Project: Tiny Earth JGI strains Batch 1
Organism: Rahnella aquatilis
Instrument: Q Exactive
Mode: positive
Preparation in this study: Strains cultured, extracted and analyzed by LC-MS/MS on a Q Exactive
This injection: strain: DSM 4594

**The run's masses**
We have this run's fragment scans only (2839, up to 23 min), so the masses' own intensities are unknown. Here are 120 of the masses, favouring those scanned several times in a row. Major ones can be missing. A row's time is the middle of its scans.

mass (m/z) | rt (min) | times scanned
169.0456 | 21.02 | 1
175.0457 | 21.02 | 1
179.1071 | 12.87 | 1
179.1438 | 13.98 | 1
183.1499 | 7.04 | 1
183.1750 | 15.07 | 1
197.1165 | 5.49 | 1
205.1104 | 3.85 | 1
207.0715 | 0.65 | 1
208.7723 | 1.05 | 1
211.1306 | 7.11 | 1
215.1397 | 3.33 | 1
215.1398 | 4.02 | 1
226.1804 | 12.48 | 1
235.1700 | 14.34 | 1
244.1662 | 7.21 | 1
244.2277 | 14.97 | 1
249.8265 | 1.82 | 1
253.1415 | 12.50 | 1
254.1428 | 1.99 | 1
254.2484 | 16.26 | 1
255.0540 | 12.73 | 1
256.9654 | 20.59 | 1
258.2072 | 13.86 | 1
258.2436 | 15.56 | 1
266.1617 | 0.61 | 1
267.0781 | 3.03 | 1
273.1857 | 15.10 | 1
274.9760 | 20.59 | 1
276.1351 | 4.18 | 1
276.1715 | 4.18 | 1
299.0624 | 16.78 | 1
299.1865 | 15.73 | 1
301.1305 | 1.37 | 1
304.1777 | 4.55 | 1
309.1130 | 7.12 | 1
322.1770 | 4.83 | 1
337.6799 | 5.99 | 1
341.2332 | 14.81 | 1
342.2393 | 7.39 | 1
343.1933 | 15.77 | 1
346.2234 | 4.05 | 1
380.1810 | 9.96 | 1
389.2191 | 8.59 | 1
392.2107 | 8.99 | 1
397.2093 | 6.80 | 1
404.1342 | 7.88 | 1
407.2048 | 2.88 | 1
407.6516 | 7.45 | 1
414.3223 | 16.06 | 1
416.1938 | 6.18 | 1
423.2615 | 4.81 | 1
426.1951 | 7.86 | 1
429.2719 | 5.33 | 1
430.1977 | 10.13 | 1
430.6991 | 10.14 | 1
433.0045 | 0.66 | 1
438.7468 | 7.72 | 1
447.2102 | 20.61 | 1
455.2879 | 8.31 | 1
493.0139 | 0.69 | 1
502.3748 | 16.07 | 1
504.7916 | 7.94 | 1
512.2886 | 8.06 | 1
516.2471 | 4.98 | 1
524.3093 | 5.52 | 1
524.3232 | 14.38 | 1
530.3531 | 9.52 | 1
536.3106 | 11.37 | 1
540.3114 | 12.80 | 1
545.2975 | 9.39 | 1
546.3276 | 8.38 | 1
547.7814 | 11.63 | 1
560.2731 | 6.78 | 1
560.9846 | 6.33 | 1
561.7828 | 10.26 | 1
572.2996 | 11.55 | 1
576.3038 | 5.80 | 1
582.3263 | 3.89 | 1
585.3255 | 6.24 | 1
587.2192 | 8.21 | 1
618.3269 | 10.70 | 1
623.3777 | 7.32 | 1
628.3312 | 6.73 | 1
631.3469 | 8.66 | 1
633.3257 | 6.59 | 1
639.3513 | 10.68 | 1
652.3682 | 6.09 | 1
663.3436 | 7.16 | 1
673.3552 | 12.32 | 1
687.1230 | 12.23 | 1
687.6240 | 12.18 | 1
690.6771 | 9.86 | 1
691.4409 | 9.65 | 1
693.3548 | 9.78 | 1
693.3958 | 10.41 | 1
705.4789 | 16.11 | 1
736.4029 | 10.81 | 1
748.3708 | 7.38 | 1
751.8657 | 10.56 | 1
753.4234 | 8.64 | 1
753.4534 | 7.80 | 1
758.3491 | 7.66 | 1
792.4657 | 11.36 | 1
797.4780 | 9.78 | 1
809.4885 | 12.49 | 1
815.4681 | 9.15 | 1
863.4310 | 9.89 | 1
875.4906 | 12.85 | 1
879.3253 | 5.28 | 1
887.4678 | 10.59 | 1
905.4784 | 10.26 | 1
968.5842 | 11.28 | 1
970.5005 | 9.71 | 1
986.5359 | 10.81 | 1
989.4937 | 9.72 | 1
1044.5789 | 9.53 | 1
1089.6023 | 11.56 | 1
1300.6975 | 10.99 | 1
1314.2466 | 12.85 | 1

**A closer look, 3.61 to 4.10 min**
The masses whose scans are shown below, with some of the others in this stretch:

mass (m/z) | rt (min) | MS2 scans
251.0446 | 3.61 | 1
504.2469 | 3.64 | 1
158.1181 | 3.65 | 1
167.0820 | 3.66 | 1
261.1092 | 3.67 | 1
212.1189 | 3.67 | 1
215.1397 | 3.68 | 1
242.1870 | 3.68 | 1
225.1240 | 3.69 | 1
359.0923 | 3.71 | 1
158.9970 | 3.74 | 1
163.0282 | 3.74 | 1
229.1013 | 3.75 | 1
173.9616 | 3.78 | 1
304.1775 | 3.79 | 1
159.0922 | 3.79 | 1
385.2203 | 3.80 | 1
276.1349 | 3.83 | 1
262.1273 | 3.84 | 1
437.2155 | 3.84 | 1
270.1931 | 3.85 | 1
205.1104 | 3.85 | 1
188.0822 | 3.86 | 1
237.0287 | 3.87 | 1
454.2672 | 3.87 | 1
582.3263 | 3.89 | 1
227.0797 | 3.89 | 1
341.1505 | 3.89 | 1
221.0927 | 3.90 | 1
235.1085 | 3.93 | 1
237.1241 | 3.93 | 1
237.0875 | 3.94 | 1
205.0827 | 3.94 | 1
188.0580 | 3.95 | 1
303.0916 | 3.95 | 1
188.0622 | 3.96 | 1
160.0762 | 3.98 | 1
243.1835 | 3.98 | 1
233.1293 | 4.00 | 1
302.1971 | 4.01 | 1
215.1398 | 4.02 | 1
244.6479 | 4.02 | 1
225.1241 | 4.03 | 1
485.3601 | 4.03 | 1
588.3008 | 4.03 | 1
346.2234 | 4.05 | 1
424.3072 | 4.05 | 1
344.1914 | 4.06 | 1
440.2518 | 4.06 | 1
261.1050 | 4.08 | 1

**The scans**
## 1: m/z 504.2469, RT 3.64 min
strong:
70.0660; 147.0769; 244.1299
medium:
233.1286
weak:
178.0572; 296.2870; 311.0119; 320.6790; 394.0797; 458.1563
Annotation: C24H34N5O7+; most likely C24H33N5O7 as [M+H]+. No structure assigned. Estimated probability 0.97. Class: Polypeptides.
Assigned peaks:
  244.1299: C10H18N3O4+
  233.1286: C13H17N2O2+
  147.0769: C5H11N2O3+
  70.0660: C4H8N+
Structure candidates for C24H33N5O7 [M+H]+, most likely first:
  NC(=O)CCC(NC(=O)C1CCCN1C(=O)C(Cc1ccc(O)cc1)NC(=O)C1CCCN1)C(=O)O (in silico), p=0.23
  not listed, p=0.77

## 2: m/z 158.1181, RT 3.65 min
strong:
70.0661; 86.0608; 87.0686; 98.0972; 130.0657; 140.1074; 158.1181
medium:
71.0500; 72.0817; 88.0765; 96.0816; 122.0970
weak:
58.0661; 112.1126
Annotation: C8H16NO2+; most likely C8H15NO2 as [M+H]+. No structure assigned. Estimated probability 0.75.
Assigned peaks:
  158.1181: C8H16NO2+ precursor
  140.1074: C8H14NO+ loss of H2O
  122.0970: C8H12N+ loss of 2 H2O
  98.0972: C6H12N+ loss of C2H4O2
  96.0816: C6H10N+ loss of C2H6O2
  88.0765: C4H10NO+ loss of C4H6O
  86.0608: C4H8NO+ loss of C4H8O
  72.0817: C4H10N+ loss of C4H6O2
  71.0500: C4H7O+ loss of C4H9NO
  70.0661: C4H8N+ loss of C4H8O2

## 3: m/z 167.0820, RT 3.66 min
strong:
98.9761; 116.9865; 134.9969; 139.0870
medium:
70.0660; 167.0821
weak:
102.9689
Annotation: Ion formula probably C8H11N2O2+. Some main peaks are unassigned, so the spectrum may be mixed.

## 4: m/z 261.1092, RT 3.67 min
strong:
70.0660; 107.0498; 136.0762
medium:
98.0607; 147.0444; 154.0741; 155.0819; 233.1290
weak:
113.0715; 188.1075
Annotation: By mass alone: 155.0819 C7H11N2O2+, 107.0498 C7H7O+, 98.0607 C5H8NO+.

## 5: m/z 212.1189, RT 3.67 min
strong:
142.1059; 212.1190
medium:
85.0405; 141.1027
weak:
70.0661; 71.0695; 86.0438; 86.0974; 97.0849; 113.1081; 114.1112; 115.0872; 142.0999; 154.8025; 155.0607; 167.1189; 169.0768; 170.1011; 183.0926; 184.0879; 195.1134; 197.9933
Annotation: Ion formula probably C13H14N3+.

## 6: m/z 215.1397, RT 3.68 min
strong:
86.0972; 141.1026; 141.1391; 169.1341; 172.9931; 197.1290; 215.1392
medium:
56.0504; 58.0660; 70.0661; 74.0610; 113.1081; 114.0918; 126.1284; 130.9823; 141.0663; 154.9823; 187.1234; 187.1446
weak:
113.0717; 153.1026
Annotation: C10H19N2O3+; most likely C10H18N2O3 as [M+H]+. No structure assigned. Estimated probability 0.99.
Assigned peaks:
  215.1392: C10H19N2O3+ precursor
  197.1290: C10H17N2O2+ loss of H2O
  187.1446: C9H19N2O2+ loss of CO
  169.1341: C9H17N2O+ loss of CH2O2
  141.1391: C8H17N2+ loss of C2H2O3
  141.1026: C7H13N2O+ loss of C3H6O2
  141.0663: C6H9N2O2+ loss of C4H10O
  126.1284: C8H16N+ loss of C2H3NO3
  114.0918: C6H12NO+ loss of C4H7NO2
  113.1081: C6H13N2+ loss of C4H6O3
  86.0972: C5H12N+ loss of C5H7NO3
  74.0610: C3H8NO+ loss of C7H11NO2
  70.0661: C4H8N+ loss of C6H11NO3
  58.0660: C3H8N+ loss of C7H11NO3
  56.0504: C3H6N+ loss of C7H13NO3
Structure candidates for C10H18N2O3 [M+H]+, most likely first:
  CC(C)CC1NC(=O)C(C(C)O)NC1=O, p=0.13
  3-butan-2-yl-6-(1-hydroxyethyl)piperazine-2,5-dione, CCC(C)C1NC(=O)C(C(C)O)NC1=O (in silico), p=0.07
  CC(C)CC1NC(C(C)C(=O)O)NC1=O, p=0.03
  not listed, p=0.77

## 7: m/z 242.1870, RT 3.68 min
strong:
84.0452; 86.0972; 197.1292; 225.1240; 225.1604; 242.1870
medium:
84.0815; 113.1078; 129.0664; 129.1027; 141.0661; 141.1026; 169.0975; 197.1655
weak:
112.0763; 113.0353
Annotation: Ion formula C12H24N3O2+; adduct and structure open. Estimated probability 0.94.
Assigned peaks:
  242.1870: C12H24N3O2+ precursor
  225.1604: C12H21N2O2+ loss of NH3
  197.1655: C11H21N2O+ loss of CH3NO
  197.1292: C10H17N2O2+ loss of C2H7N
  169.0975: C8H13N2O2+ loss of C4H11N
  141.1026: C7H13N2O+ loss of C5H11NO
  141.0661: C6H9N2O2+ loss of C6H15N
  129.1027: C6H13N2O+ loss of C6H11NO
  129.0664: C5H9N2O2+ loss of C7H15N
  113.1078: C6H13N2+ loss of C6H11NO2
  113.0353: C4H5N2O2+ loss of C8H19N
  112.0763: C6H10NO+ loss of C6H14N2O
  86.0972: C5H12N+ loss of C7H12N2O2
  84.0815: C5H10N+ loss of C7H14N2O2
  84.0452: C4H6NO+ loss of C8H18N2O
Structure candidates for C12H23N3O2 [M+H]+, most likely first:
  3-(4-aminobutyl)-6-(2-methylpropyl)piperazine-2,5-dione, CC(C)CC1NC(=O)C(CCCCN)NC1=O, p=0.19
  3-(4-aminobutyl)-6-[(2S)-butan-2-yl]piperazine-2,5-dione, CCC(C)C1NC(=O)C(CCCCN)NC1=O (in silico), p=0.04
  not listed, p=0.77

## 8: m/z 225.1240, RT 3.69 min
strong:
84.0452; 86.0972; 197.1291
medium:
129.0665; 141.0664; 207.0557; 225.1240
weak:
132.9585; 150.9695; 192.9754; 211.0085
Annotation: Ion formula C11H17N2O3+; adduct and structure open. Estimated probability 1.00. Class: Carboxylic acids and derivatives.
Assigned peaks:
  225.1240: C11H17N2O3+ precursor
  197.1291: C10H17N2O2+ loss of CO
  141.0664: C6H9N2O2+ loss of C5H8O
  129.0665: C5H9N2O2+ loss of C6H8O
  86.0972: C5H12N+ loss of C6H5NO3
  84.0452: C4H6NO+ loss of C7H11NO2

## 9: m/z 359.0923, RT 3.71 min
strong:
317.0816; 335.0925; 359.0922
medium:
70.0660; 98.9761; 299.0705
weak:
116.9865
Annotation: Ion formula probably C22H15O5+. Estimated probability 0.66.
Assigned peaks:
  359.0922: C22H15O5+ precursor
  317.0816: C20H13O4+ loss of C2H2O
  299.0705: C20H11O3+ loss of C2H4O2

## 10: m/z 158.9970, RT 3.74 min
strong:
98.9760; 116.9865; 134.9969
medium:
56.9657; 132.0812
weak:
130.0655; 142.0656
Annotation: Likely inorganic or metal-containing ion. Estimated probability 0.80.

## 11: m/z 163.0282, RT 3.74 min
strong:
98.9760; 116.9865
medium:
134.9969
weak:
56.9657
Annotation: Likely inorganic or metal-containing ion. Estimated probability 0.80.

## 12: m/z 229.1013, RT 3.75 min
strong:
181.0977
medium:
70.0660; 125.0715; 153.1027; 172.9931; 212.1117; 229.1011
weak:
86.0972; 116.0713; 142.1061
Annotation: C10H17N2O2S+; most likely C10H16N2O2S as [M+H]+. No structure assigned. Estimated probability 0.99. Class: Carboxylic acids and derivatives.
Assigned peaks:
  229.1011: C10H17N2O2S+ precursor
  181.0977: C9H13N2O2+ loss of CH4S
  153.1027: C8H13N2O+ loss of C2H4OS
  125.0715: C6H9N2O+ loss of C4H8OS
  116.0713: C5H10NO2+ loss of C5H7NS
  70.0660: C4H8N+ loss of C6H9NO2S
Structure candidates for C10H16N2O2S [M+H]+, most likely first:
  cyclo(methionylpropyl), CSCCC1NC(=O)C2CCCN2C1=O, p=0.30
  not listed, p=0.70

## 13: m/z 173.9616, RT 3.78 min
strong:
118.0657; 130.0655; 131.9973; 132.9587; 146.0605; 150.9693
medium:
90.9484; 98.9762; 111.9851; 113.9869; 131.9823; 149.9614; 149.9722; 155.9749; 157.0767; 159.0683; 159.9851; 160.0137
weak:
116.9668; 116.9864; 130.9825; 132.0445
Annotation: Likely inorganic or metal-containing ion. Estimated probability 0.80.

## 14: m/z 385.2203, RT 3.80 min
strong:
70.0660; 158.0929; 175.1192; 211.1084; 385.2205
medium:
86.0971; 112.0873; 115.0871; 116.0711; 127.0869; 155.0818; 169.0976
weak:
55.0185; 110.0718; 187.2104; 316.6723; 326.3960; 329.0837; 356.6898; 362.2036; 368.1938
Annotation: Ion formula probably C16H29N6O5+. Estimated probability 0.66.
Assigned peaks:
  385.2205: C16H29N6O5+ precursor
  368.1938: C16H26N5O5+ loss of NH3
  211.1084: C10H15N2O3+ loss of C6H14N4O2
  175.1192: C6H15N4O2+
  169.0976: C8H13N2O2+
  158.0929: C6H12N3O2+
  155.0818: C7H11N2O2+
  127.0869: C6H11N2O+
  116.0711: C5H10NO2+
  115.0871: C5H11N2O+
  112.0873: C5H10N3+
  110.0718: C5H8N3+
  86.0971: C5H12N+
  70.0660: C4H8N+
  55.0185: C3H3O+

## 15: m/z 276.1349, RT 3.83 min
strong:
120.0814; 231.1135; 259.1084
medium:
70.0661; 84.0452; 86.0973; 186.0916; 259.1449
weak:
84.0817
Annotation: Ion formula C14H18N3O3+; adduct and structure open. Estimated probability 1.00. Class: Carboxylic acids and derivatives.
Assigned peaks:
  259.1084: C14H15N2O3+ loss of NH3
  231.1135: C13H15N2O2+ loss of CH3NO
  186.0916: C12H12NO+ loss of C2H6N2O2
  120.0814: C8H10N+ loss of C6H8N2O3
  86.0973: C5H12N+ loss of C9H6N2O3
  84.0452: C4H6NO+ loss of C10H12N2O2
  70.0661: C4H8N+

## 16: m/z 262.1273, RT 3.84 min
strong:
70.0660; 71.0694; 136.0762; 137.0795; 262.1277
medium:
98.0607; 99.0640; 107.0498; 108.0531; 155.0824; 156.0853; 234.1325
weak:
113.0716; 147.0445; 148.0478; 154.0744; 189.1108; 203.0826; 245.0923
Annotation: cyclo(tyrosyl-prolyl), O=C1NC(Cc2ccc(O)cc2)C(=O)N2CCCC12 or a close isomer (C14H16N2O3, [M+H]+). Estimated probability 0.93. Class: Carboxylic acids and derivatives. What was isolated is the M+1 isotope of that ion.

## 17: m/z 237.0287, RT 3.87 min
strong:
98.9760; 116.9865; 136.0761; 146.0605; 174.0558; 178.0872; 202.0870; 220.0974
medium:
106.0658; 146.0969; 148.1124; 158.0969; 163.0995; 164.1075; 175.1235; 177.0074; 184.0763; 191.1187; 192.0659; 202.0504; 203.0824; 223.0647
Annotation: Reads as calcium adduct ion (CaC7H12NO4Na+). Estimated probability 0.53.

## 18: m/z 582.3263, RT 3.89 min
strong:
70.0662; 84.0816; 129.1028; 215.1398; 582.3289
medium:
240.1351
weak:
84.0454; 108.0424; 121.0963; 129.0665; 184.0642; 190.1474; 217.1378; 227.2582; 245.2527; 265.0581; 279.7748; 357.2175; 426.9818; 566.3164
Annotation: C26H44N7O8+; most likely C26H43N7O8 as [M+H]+. No structure assigned. Estimated probability 0.91.
Assigned peaks:
  582.3289: C26H44N7O8+ precursor
  240.1351: C11H18N3O3+
  215.1398: C10H19N2O3+
  129.1028: C6H13N2O+
  129.0665: C5H9N2O2+
  84.0816: C5H10N+
  84.0454: C4H6NO+
  70.0662: C4H8N+
Structure candidates for C26H43N7O8 [M+H]+, most likely first:
  CC(C)C(NC(=O)C1CCCN1C(=O)C(CCCCN)NC(=O)C(CCC(N)=O)NC(=O)C1CCC(=O)N1)C(=O)O (in silico), p=0.21
  not listed, p=0.79

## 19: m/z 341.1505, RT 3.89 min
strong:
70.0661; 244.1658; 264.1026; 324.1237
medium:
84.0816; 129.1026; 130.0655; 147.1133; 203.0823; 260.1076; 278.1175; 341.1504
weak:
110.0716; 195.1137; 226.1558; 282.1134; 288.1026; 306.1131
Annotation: Formula only (level 4): C19H20N2O4, [M+H]+.
Assigned peaks:
  341.1504: C19H21N2O4+ precursor
  324.1237: C19H18NO4+ loss of NH3
  306.1131: C19H16NO3+ loss of H2O + NH3
  264.1026: C17H14NO2+ loss of C2H7NO2
  260.1076: C18H14NO+
  203.0823: C11H11N2O2+ loss of C8H10O2
  130.0655: C9H8N+
  129.1026: C6H13N2O+
  84.0816: C5H10N+
  70.0661: C4H8N+

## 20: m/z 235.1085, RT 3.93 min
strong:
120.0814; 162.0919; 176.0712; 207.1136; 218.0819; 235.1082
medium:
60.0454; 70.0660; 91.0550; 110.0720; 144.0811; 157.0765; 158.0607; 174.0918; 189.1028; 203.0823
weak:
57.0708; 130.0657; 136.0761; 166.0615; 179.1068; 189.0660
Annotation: C12H15N2O3+; most likely C12H14N2O3 as [M+H]+. No structure assigned. Estimated probability 0.73. Class: Carboxylic acids and derivatives.
Assigned peaks:
  235.1082: C12H15N2O3+ precursor
  218.0819: C12H12NO3+ loss of NH3
  207.1136: C11H15N2O2+ loss of CO
  203.0823: C11H11N2O2+ loss of CH4O
  189.1028: C11H13N2O+ loss of CH2O2
  189.0660: C10H9N2O2+ loss of C2H6O
  179.1068: C11H15O2+ loss of CN2O
  176.0712: C10H10NO2+ loss of C2H5NO
  174.0918: C11H12NO+ loss of CH3NO2
  162.0919: C10H12NO+ loss of C2H3NO2
  158.0607: C10H8NO+ loss of C2H7NO2
  157.0765: C10H9N2+ loss of C2H6O3
  144.0811: C10H10N+ loss of C2H5NO3
  136.0761: C8H10NO+ loss of C4H5NO2
  130.0657: C9H8N+ loss of C3H7NO3
  120.0814: C8H10N+ loss of C4H5NO3
  91.0550: C7H7+ loss of C5H8N2O3
  70.0660: C4H8N+ loss of C8H7NO3
  60.0454: C2H6NO+ loss of C10H9NO2
  57.0708: C4H9+ loss of C8H6N2O3
Structure candidates for C12H14N2O3 [M+H]+, most likely first:
  CYCLO(-PHE-SER), O=C1NC(Cc2ccccc2)C(=O)NC1CO, p=0.26
  not listed, p=0.74

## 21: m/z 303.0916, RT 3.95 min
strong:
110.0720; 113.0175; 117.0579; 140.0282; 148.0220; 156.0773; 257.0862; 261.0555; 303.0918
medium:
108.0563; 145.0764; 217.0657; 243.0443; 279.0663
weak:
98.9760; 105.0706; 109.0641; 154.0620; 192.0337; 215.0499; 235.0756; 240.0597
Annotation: Ion formula probably C14H15N4O2S+. Estimated probability 0.51.
Assigned peaks:
  303.0918: C14H15N4O2S+ precursor
  257.0862: C13H13N4S+ loss of CH2O2
  156.0773: C6H10N3O2+ loss of C8H5NS
  148.0220: C8H6NS+ loss of C6H9N3O2
  145.0764: C9H9N2+ loss of C5H6N2O2S
  140.0282: C5H6N3S+ loss of C9H9NO2
  117.0579: C8H7N+•
  113.0175: C4H5N2S+ loss of C10H10N2O2
  110.0720: C5H8N3+ loss of C9H7NO2S
  108.0563: C5H6N3+ loss of C9H9NO2S
  105.0706: C8H9+ loss of C6H6N4O2S

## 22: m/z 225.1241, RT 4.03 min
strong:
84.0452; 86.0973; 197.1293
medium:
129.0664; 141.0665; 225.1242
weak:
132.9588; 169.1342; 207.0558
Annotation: Ion formula C11H17N2O3+; adduct and structure open. Estimated probability 1.00.
Assigned peaks:
  225.1242: C11H17N2O3+ precursor
  197.1293: C10H17N2O2+ loss of CO
  141.0665: C6H9N2O2+ loss of C5H8O
  129.0664: C5H9N2O2+ loss of C6H8O
  86.0973: C5H12N+ loss of C6H5NO3
  84.0452: C4H6NO+ loss of C7H11NO2
Structure candidates, most likely first:
  Pyroglutamylleucine, CC(C)CC(NC(=O)C1CCC(=O)N1)C(=O)O as [M+H-H2O]+, p=0.14
  CC(C)CC1NC(=O)C(CCC(=O)O)NC1=O as [M+H-H2O]+, p=0.13
  CC(C)CC1NC(=O)C2CC(=O)CN2C1=O as [M+H]+ (in silico), p=0.03
  not listed, p=0.70

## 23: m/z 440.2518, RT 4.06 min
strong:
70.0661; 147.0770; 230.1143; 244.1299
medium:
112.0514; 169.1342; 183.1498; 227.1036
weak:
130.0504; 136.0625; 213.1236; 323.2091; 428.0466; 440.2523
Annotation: C20H34N5O6+; most likely C20H33N5O6 as [M+H]+. No structure assigned. Estimated probability 0.95. Class: Polypeptides.
Assigned peaks:
  440.2523: C20H34N5O6+ precursor
  244.1299: C10H18N3O4+ loss of C10H16N2O2
  230.1143: C9H16N3O4+
  227.1036: C10H15N2O4+
  213.1236: C10H17N2O3+
  183.1498: C10H19N2O+
  169.1342: C9H17N2O+
  147.0770: C5H11N2O3+
  130.0504: C5H8NO3+
  112.0514: C4H6N3O+
  70.0661: C4H8N+
Structure candidates for C20H33N5O6 [M+H]+, most likely first:
  CC(C)C(NC(=O)C1CCCN1)C(=O)N1CCCC1C(=O)NC(CCC(N)=O)C(=O)O (in silico), p=0.22
  not listed, p=0.78

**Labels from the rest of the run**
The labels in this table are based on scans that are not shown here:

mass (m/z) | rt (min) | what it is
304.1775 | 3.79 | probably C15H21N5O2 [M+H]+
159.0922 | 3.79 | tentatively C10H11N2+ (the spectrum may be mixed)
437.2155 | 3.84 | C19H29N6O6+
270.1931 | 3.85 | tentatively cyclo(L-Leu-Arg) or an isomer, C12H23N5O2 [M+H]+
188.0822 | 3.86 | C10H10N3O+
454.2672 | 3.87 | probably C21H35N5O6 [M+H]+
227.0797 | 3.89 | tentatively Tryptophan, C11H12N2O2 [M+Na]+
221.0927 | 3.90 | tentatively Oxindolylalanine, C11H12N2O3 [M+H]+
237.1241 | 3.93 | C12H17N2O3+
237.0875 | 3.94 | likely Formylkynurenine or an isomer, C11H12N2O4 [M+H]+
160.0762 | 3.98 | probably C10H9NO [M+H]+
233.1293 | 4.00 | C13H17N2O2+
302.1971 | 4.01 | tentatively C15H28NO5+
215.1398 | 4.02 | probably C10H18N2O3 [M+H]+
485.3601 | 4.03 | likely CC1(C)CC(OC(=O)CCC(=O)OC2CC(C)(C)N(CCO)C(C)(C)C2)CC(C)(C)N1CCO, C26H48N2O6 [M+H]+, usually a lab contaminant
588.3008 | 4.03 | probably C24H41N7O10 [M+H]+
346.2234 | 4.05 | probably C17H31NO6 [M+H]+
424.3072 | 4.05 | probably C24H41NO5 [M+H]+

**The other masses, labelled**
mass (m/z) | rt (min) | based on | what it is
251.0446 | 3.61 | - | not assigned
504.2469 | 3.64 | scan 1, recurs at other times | probably C24H33N5O7 [M+H]+ (perhaps background, or a peak's tail)
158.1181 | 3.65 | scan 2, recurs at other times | probably C8H15NO2 [M+H]+ (perhaps background, or a peak's tail)
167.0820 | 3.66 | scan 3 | tentatively C8H11N2O2+ (the spectrum may be mixed)
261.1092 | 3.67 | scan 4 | not assigned
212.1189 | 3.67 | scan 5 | tentatively C13H14N3+
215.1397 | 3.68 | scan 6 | probably C10H18N2O3 [M+H]+
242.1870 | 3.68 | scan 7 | C12H24N3O2+
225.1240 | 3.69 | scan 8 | C11H17N2O3+
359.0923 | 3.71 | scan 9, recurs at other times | tentatively C22H15O5+ (perhaps background, or a peak's tail)
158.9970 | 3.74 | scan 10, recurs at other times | probably an inorganic or metal-containing ion (perhaps background, or a peak's tail)
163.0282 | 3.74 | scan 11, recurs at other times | probably an inorganic or metal-containing ion (perhaps background, or a peak's tail)
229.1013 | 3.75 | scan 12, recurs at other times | probably C10H16N2O2S [M+H]+ (perhaps background, or a peak's tail)
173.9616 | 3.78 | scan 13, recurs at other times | probably an inorganic or metal-containing ion (perhaps background, or a peak's tail)
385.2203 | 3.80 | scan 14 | tentatively C16H29N6O5+
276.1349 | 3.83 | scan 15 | C14H18N3O3+
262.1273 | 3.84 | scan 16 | perhaps an isotope peak of C14H17N2O3+
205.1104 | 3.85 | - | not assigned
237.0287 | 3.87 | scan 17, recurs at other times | probably a calcium adduct ion (perhaps background, or a peak's tail)
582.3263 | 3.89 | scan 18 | probably C26H43N7O8 [M+H]+
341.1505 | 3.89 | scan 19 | probably C19H20N2O4 [M+H]+
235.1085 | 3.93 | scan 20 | probably C12H14N2O3 [M+H]+
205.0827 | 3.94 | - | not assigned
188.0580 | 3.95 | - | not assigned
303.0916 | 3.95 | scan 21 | tentatively C14H15N4O2S+
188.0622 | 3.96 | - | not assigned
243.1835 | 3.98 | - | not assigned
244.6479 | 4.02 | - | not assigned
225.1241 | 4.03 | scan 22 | C11H17N2O3+
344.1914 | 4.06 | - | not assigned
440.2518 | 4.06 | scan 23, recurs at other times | probably C20H33N5O6 [M+H]+ (perhaps background, or a peak's tail)
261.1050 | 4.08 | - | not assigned